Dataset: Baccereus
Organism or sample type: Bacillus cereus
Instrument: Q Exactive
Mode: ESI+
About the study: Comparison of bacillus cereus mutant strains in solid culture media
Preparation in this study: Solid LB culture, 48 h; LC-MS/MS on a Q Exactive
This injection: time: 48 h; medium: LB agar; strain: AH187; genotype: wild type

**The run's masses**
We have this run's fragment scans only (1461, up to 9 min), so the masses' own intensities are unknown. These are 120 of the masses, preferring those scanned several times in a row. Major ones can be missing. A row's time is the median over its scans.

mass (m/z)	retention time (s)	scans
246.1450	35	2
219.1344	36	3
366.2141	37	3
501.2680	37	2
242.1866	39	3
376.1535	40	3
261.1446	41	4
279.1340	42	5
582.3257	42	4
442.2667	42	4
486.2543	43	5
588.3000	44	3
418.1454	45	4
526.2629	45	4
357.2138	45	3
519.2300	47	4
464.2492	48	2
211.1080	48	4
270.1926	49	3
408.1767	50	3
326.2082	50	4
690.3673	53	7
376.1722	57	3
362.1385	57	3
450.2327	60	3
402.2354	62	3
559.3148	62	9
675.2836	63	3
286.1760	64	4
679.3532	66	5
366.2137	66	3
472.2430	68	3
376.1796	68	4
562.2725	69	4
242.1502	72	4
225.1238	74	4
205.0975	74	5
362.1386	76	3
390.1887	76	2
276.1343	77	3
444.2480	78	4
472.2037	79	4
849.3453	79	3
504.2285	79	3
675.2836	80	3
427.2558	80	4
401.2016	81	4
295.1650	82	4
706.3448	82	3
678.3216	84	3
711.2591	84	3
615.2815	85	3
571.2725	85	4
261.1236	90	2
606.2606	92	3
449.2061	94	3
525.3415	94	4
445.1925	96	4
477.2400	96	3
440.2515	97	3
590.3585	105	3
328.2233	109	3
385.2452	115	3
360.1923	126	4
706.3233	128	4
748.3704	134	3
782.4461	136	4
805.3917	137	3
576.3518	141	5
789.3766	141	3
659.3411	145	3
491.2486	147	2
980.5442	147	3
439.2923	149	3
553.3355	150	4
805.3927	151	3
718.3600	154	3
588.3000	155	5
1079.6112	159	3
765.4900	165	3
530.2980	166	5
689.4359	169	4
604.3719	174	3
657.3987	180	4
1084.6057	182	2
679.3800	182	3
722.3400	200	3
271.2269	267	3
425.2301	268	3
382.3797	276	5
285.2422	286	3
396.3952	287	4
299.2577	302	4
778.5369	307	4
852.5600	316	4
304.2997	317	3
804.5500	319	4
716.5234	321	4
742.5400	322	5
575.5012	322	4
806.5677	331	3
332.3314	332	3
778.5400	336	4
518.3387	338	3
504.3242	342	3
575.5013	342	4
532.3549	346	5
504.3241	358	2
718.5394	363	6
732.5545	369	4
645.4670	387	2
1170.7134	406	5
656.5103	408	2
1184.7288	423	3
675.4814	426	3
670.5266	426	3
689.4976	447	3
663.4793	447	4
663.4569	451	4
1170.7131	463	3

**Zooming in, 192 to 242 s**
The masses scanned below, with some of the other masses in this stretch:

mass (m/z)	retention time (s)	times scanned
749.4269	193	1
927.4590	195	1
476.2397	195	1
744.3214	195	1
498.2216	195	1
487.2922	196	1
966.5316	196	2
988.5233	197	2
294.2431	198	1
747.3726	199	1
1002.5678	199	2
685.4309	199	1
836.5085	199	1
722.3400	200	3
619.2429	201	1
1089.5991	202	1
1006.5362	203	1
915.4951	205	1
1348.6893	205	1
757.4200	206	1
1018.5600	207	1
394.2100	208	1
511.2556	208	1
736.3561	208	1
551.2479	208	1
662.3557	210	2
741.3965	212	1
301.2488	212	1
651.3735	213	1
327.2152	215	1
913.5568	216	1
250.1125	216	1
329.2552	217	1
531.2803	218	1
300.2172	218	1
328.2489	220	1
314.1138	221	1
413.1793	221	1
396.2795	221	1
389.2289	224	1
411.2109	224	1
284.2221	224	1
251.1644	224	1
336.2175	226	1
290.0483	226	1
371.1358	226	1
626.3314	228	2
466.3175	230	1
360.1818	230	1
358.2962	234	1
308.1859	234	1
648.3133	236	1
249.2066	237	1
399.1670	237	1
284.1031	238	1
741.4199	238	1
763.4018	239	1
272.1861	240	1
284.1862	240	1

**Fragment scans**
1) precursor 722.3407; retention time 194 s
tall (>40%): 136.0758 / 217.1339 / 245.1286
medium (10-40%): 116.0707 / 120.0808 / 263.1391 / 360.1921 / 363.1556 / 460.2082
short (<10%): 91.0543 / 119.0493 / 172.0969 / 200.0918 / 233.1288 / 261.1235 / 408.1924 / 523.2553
Ion C37H48N5O10+, likely [M+H]+ of C37H47N5O10; structure open. (p = 0.97)

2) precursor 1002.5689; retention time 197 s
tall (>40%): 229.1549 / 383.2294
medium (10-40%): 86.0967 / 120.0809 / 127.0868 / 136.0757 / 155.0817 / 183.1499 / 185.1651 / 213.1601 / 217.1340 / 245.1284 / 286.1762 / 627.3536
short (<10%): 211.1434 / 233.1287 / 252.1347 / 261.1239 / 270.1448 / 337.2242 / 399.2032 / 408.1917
Ion C52H76N9O11+, likely [M+H]+ of C52H75N9O11; structure open. (p = 0.82)

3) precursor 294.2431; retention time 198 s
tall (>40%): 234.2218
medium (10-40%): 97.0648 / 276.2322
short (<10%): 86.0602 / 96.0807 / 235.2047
Ion formula C18H32NO2+; adduct and structure open. (p = 1.00)

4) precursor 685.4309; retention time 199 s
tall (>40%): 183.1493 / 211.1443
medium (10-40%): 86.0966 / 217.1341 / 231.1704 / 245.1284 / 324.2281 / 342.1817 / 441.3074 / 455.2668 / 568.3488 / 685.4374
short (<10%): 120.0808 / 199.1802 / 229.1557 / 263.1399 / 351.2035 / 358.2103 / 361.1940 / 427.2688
Ion C36H57N6O7+, likely [M+H]+ of C36H56N6O7; structure open. (p = 0.98) Likely class: Polypeptides.

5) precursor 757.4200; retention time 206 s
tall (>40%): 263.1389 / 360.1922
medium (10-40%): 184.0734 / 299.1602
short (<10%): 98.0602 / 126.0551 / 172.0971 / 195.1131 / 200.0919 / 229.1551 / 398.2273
Fragments with one fitting formula: 126.0551 C6H8NO2+, 98.0602 C5H8NO+.

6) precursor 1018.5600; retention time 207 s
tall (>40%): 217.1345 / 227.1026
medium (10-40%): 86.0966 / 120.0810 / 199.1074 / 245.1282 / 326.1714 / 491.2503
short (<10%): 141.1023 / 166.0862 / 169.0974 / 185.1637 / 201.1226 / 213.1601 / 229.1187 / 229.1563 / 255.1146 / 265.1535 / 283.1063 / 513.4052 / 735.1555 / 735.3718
Fragments with one fitting formula: 169.0974 C8H13N2O2+, 141.1023 C7H13N2O+, 120.0810 C8H10N+, 86.0966 C5H12N+.

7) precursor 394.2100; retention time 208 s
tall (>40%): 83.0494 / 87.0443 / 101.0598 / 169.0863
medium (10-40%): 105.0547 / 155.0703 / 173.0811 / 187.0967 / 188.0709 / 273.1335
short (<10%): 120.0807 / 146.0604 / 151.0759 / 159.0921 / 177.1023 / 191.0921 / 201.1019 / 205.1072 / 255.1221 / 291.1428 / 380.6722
Ion C17H32NO9+, likely [M+NH4]+ of C17H28O9; structure open. (p = 0.99). Likely class: Carboxylic acids and derivatives.
Possible structures for C17H28O9 [M+NH4]+ (probability):
  0.09 CCC(O)CC(=O)OC(C)CC(=O)OC(C)CC(=O)OC(C)CC(=O)O (in silico)
  0.03 COC(=O)CC(C)OC(=O)CC(C)OC(=O)CC(C)OC(=O)CC(C)O (in silico)
  0.88 something else

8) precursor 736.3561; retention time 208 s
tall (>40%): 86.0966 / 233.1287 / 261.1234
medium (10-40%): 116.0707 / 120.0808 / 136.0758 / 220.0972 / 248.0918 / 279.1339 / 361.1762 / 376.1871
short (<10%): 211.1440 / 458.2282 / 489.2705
Ion C38H50N5O10+, likely [M+H]+ of C38H49N5O10; structure open. (p = 1.00) Likely class: Carboxylic acids and derivatives.

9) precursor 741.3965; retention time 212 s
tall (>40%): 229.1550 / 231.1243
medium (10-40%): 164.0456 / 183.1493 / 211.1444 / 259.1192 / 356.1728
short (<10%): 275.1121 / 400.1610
Candidate ion formulas, none certain: C32H61N4O13S+, score 0.09.

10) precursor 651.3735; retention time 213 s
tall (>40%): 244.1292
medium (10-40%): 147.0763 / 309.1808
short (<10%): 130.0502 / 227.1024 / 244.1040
Ion formula C31H51N6O9+; adduct and structure open. (p = 0.95)

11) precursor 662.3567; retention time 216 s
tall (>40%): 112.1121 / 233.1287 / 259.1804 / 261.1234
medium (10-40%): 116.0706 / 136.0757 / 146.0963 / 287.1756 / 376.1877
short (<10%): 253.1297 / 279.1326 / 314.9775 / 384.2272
Ion formula probably C36H48N5O7+. (p = 0.66)

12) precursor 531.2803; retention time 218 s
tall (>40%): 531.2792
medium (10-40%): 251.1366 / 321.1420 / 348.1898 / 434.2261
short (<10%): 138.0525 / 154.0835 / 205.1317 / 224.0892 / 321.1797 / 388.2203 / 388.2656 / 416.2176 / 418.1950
Ion C25H40N4NaO7+, likely [M+Na]+ of C25H40N4O7; structure open. (p = 0.97)

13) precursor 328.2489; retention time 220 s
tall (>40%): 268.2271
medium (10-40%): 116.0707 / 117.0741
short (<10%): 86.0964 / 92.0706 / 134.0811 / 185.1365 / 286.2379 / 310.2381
Ion formula probably C18H34NO4+. (p = 0.58)

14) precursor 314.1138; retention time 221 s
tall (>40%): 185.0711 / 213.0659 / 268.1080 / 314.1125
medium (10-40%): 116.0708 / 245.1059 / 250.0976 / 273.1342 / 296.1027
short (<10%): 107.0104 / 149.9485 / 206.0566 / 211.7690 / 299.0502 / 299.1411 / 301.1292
Neutral losses: H2O to 296.1027, CH2O2 to 268.1080, CH2O2 + H2O to 250.0976, C5H7NO3 to 185.0711. [M+H]+ of C16H15N3O4; best candidate, uncertain: CC(O)C(NC(=O)c1cc2c(cn1)[nH]c1ccccc12)C(=O)O. (p = 0.63).
Possible structures for C16H15N3O4 [M+H]+ (probability):
  0.63 CC(O)C(NC(=O)c1cc2c(cn1)[nH]c1ccccc12)C(=O)O
  0.37 something else

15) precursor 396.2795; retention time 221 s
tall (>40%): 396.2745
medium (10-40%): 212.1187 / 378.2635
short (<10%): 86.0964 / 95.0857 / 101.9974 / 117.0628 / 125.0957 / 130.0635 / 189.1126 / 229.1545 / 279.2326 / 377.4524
Fragments with one fitting formula: 95.0857 C7H11+, 86.0964 C5H12N+.

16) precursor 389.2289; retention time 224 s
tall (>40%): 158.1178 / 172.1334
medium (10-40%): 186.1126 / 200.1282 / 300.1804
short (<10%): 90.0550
Ion formula probably C18H33N2O7+. (p = 0.66)

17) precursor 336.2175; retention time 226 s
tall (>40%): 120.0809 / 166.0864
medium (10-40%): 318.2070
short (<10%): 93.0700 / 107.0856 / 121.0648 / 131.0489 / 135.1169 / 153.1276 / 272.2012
Ion C19H30NO4+, likely [M+H]+ of C19H29NO4; structure open. (p = 0.99). Likely class: Carboxylic acids and derivatives.
Possible structures for C19H29NO4 [M+H]+ (probability):
  0.09 CC(O)CCCCCCCC(=O)NC(Cc1ccccc1)C(=O)O (in silico)
  0.04 3-hydroxydecanoyl phenylalanine, CCCCCCCC(O)CC(=O)NC(Cc1ccccc1)C(=O)O (in silico)
  0.87 something else

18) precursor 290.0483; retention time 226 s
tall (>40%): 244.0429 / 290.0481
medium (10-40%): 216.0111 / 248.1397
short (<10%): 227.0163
Ion C14H12NO4S+, likely [M+H]+ of C14H11NO4S; structure open. (p = 0.86)

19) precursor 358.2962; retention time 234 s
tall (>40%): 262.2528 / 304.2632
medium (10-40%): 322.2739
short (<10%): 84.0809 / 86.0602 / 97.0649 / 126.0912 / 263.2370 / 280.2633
Ion formula C20H40NO4+; adduct and structure open. (p = 0.99)

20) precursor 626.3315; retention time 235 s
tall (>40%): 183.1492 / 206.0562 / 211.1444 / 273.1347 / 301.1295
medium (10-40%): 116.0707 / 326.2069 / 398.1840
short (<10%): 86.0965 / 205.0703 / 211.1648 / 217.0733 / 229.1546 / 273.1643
Ion C31H44N7O7+, likely [M+H]+ of C31H43N7O7; structure open. (p = 0.81)

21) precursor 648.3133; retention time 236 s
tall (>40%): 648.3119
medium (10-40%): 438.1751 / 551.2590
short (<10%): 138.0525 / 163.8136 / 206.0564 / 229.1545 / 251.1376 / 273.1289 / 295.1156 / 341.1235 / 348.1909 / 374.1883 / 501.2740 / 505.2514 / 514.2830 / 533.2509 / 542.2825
Ion C31H43N7NaO7+, likely [M+Na]+ of C31H43N7O7; structure open. (p = 0.97) Likely class: Polypeptides.

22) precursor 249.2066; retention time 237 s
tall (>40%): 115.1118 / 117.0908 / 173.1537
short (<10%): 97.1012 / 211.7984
Ion C13H29O4+, likely [M+H]+ of C13H28O4; structure open. (p = 0.99) Likely class: Organooxygen compounds.

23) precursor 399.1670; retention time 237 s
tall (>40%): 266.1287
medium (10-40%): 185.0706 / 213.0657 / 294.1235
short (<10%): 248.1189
Ion C20H23N4O5+, likely [M+H]+ of C20H22N4O5; structure open. (p = 1.00).
Possible structures for C20H22N4O5 [M+H]+ (probability):
  0.21 CC(C)C(NC(=O)c1cc2c(cn1)[nH]c1ccccc12)C(=O)NC(CO)C(=O)O (in silico)
  0.79 something else

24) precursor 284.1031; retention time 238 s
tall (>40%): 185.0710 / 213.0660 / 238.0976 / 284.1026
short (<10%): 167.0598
Ion C15H14N3O3+, likely [M+H]+ of C15H13N3O3; structure open. (p = 1.00).
Possible structures for C15H13N3O3 [M+H]+ (probability):
  0.29 2-(9H-pyrido[3,4-b]indole-3-carbonylamino)propanoic acid, CC(NC(=O)c1cc2c(cn1)[nH]c1ccccc12)C(=O)O
  0.15 CC(NC(=O)c1nccc2c1[nH]c1ccccc12)C(=O)O (in silico)
  0.56 something else

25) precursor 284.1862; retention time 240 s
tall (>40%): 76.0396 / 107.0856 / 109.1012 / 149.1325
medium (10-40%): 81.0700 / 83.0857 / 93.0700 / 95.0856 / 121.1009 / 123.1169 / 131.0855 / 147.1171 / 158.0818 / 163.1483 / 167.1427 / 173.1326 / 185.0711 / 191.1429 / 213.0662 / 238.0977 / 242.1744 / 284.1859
Ion formula C15H26NO4+; adduct and structure open. (p = 1.00) Likely class: Carboxylic acids and derivatives.

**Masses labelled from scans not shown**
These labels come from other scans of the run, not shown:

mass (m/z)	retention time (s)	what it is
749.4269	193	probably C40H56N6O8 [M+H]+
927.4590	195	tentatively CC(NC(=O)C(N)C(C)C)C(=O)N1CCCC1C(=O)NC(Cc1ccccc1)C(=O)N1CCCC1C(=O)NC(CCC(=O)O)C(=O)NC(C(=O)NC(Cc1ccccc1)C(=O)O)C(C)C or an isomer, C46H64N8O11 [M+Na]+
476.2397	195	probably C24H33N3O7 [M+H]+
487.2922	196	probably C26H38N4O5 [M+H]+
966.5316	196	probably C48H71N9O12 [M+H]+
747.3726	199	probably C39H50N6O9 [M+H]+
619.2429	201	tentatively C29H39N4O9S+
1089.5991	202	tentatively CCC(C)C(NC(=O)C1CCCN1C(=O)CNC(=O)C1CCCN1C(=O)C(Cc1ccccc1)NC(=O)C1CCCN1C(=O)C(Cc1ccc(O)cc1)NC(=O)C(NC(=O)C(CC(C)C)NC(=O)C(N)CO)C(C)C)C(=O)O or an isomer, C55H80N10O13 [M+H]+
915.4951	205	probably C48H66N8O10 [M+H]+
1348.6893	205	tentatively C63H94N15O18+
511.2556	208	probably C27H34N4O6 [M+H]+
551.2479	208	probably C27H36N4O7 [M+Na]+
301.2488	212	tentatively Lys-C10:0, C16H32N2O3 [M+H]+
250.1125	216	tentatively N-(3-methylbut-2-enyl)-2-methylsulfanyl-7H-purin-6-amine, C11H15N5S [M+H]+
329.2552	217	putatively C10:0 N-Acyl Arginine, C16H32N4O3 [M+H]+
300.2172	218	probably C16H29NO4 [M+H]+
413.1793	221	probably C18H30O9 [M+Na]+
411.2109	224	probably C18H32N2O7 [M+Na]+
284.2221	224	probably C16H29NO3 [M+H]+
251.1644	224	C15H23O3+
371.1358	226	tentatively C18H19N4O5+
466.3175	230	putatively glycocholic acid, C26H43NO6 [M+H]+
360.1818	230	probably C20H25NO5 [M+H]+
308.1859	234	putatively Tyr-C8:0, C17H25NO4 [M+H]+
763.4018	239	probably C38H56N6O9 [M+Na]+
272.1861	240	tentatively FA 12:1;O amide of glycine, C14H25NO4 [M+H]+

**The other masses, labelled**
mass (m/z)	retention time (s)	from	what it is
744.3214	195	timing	probably [M+Na]+ of the molecule that gives 722.3400 (C37H47N5O10)
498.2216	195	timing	probably [M+Na]+ of the molecule that gives 476.2397 (C24H33N3O7)
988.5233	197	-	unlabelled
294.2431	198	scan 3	C18H32NO2+
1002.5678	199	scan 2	probably C52H75N9O11 [M+H]+
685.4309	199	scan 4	probably C36H56N6O7 [M+H]+
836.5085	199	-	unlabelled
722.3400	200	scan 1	probably C37H47N5O10 [M+H]+
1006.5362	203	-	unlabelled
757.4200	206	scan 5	unlabelled
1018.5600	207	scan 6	unlabelled
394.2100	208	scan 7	probably C17H28O9 [M+NH4]+
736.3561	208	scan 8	probably C38H49N5O10 [M+H]+
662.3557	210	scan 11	tentatively C36H48N5O7+
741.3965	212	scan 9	unlabelled
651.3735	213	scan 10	C31H51N6O9+
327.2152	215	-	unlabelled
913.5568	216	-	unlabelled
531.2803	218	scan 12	probably C25H40N4O7 [M+Na]+
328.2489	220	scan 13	tentatively C18H34NO4+
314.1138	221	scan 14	tentatively CC(O)C(NC(=O)c1cc2c(cn1)[nH]c1ccccc12)C(=O)O, C16H15N3O4 [M+H]+
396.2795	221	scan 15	unlabelled
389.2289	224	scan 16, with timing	probably [M+H]+ of the molecule that gives 411.2109 (C18H32N2O7)
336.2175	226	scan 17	probably C19H29NO4 [M+H]+
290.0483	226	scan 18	probably C14H11NO4S [M+H]+
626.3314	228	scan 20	probably C31H43N7O7 [M+H]+
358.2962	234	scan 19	C20H40NO4+
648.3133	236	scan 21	probably C31H43N7O7 [M+Na]+
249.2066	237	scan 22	probably C13H28O4 [M+H]+
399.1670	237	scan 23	probably C20H22N4O5 [M+H]+
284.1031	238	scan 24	probably C15H13N3O3 [M+H]+
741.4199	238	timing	probably [M+H]+ of the molecule that gives 763.4018 (C38H56N6O9)
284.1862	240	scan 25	C15H26NO4+

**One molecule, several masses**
- At 195 s, 2 masses probably come from one molecule, C24H33N3O7: 476.2397 [M+H]+ and 498.2216 [M+Na]+.
- At 200 s, 2 masses probably come from one molecule, C37H47N5O10: 722.3400 [M+H]+ and 744.3214 [M+Na]+.
- At 224 s, 2 masses probably come from one molecule, C18H32N2O7: 411.2109 [M+Na]+ and 389.2289 [M+H]+.
- At 239 s, 2 masses probably come from one molecule, C38H56N6O9: 763.4018 [M+Na]+ and 741.4199 [M+H]+.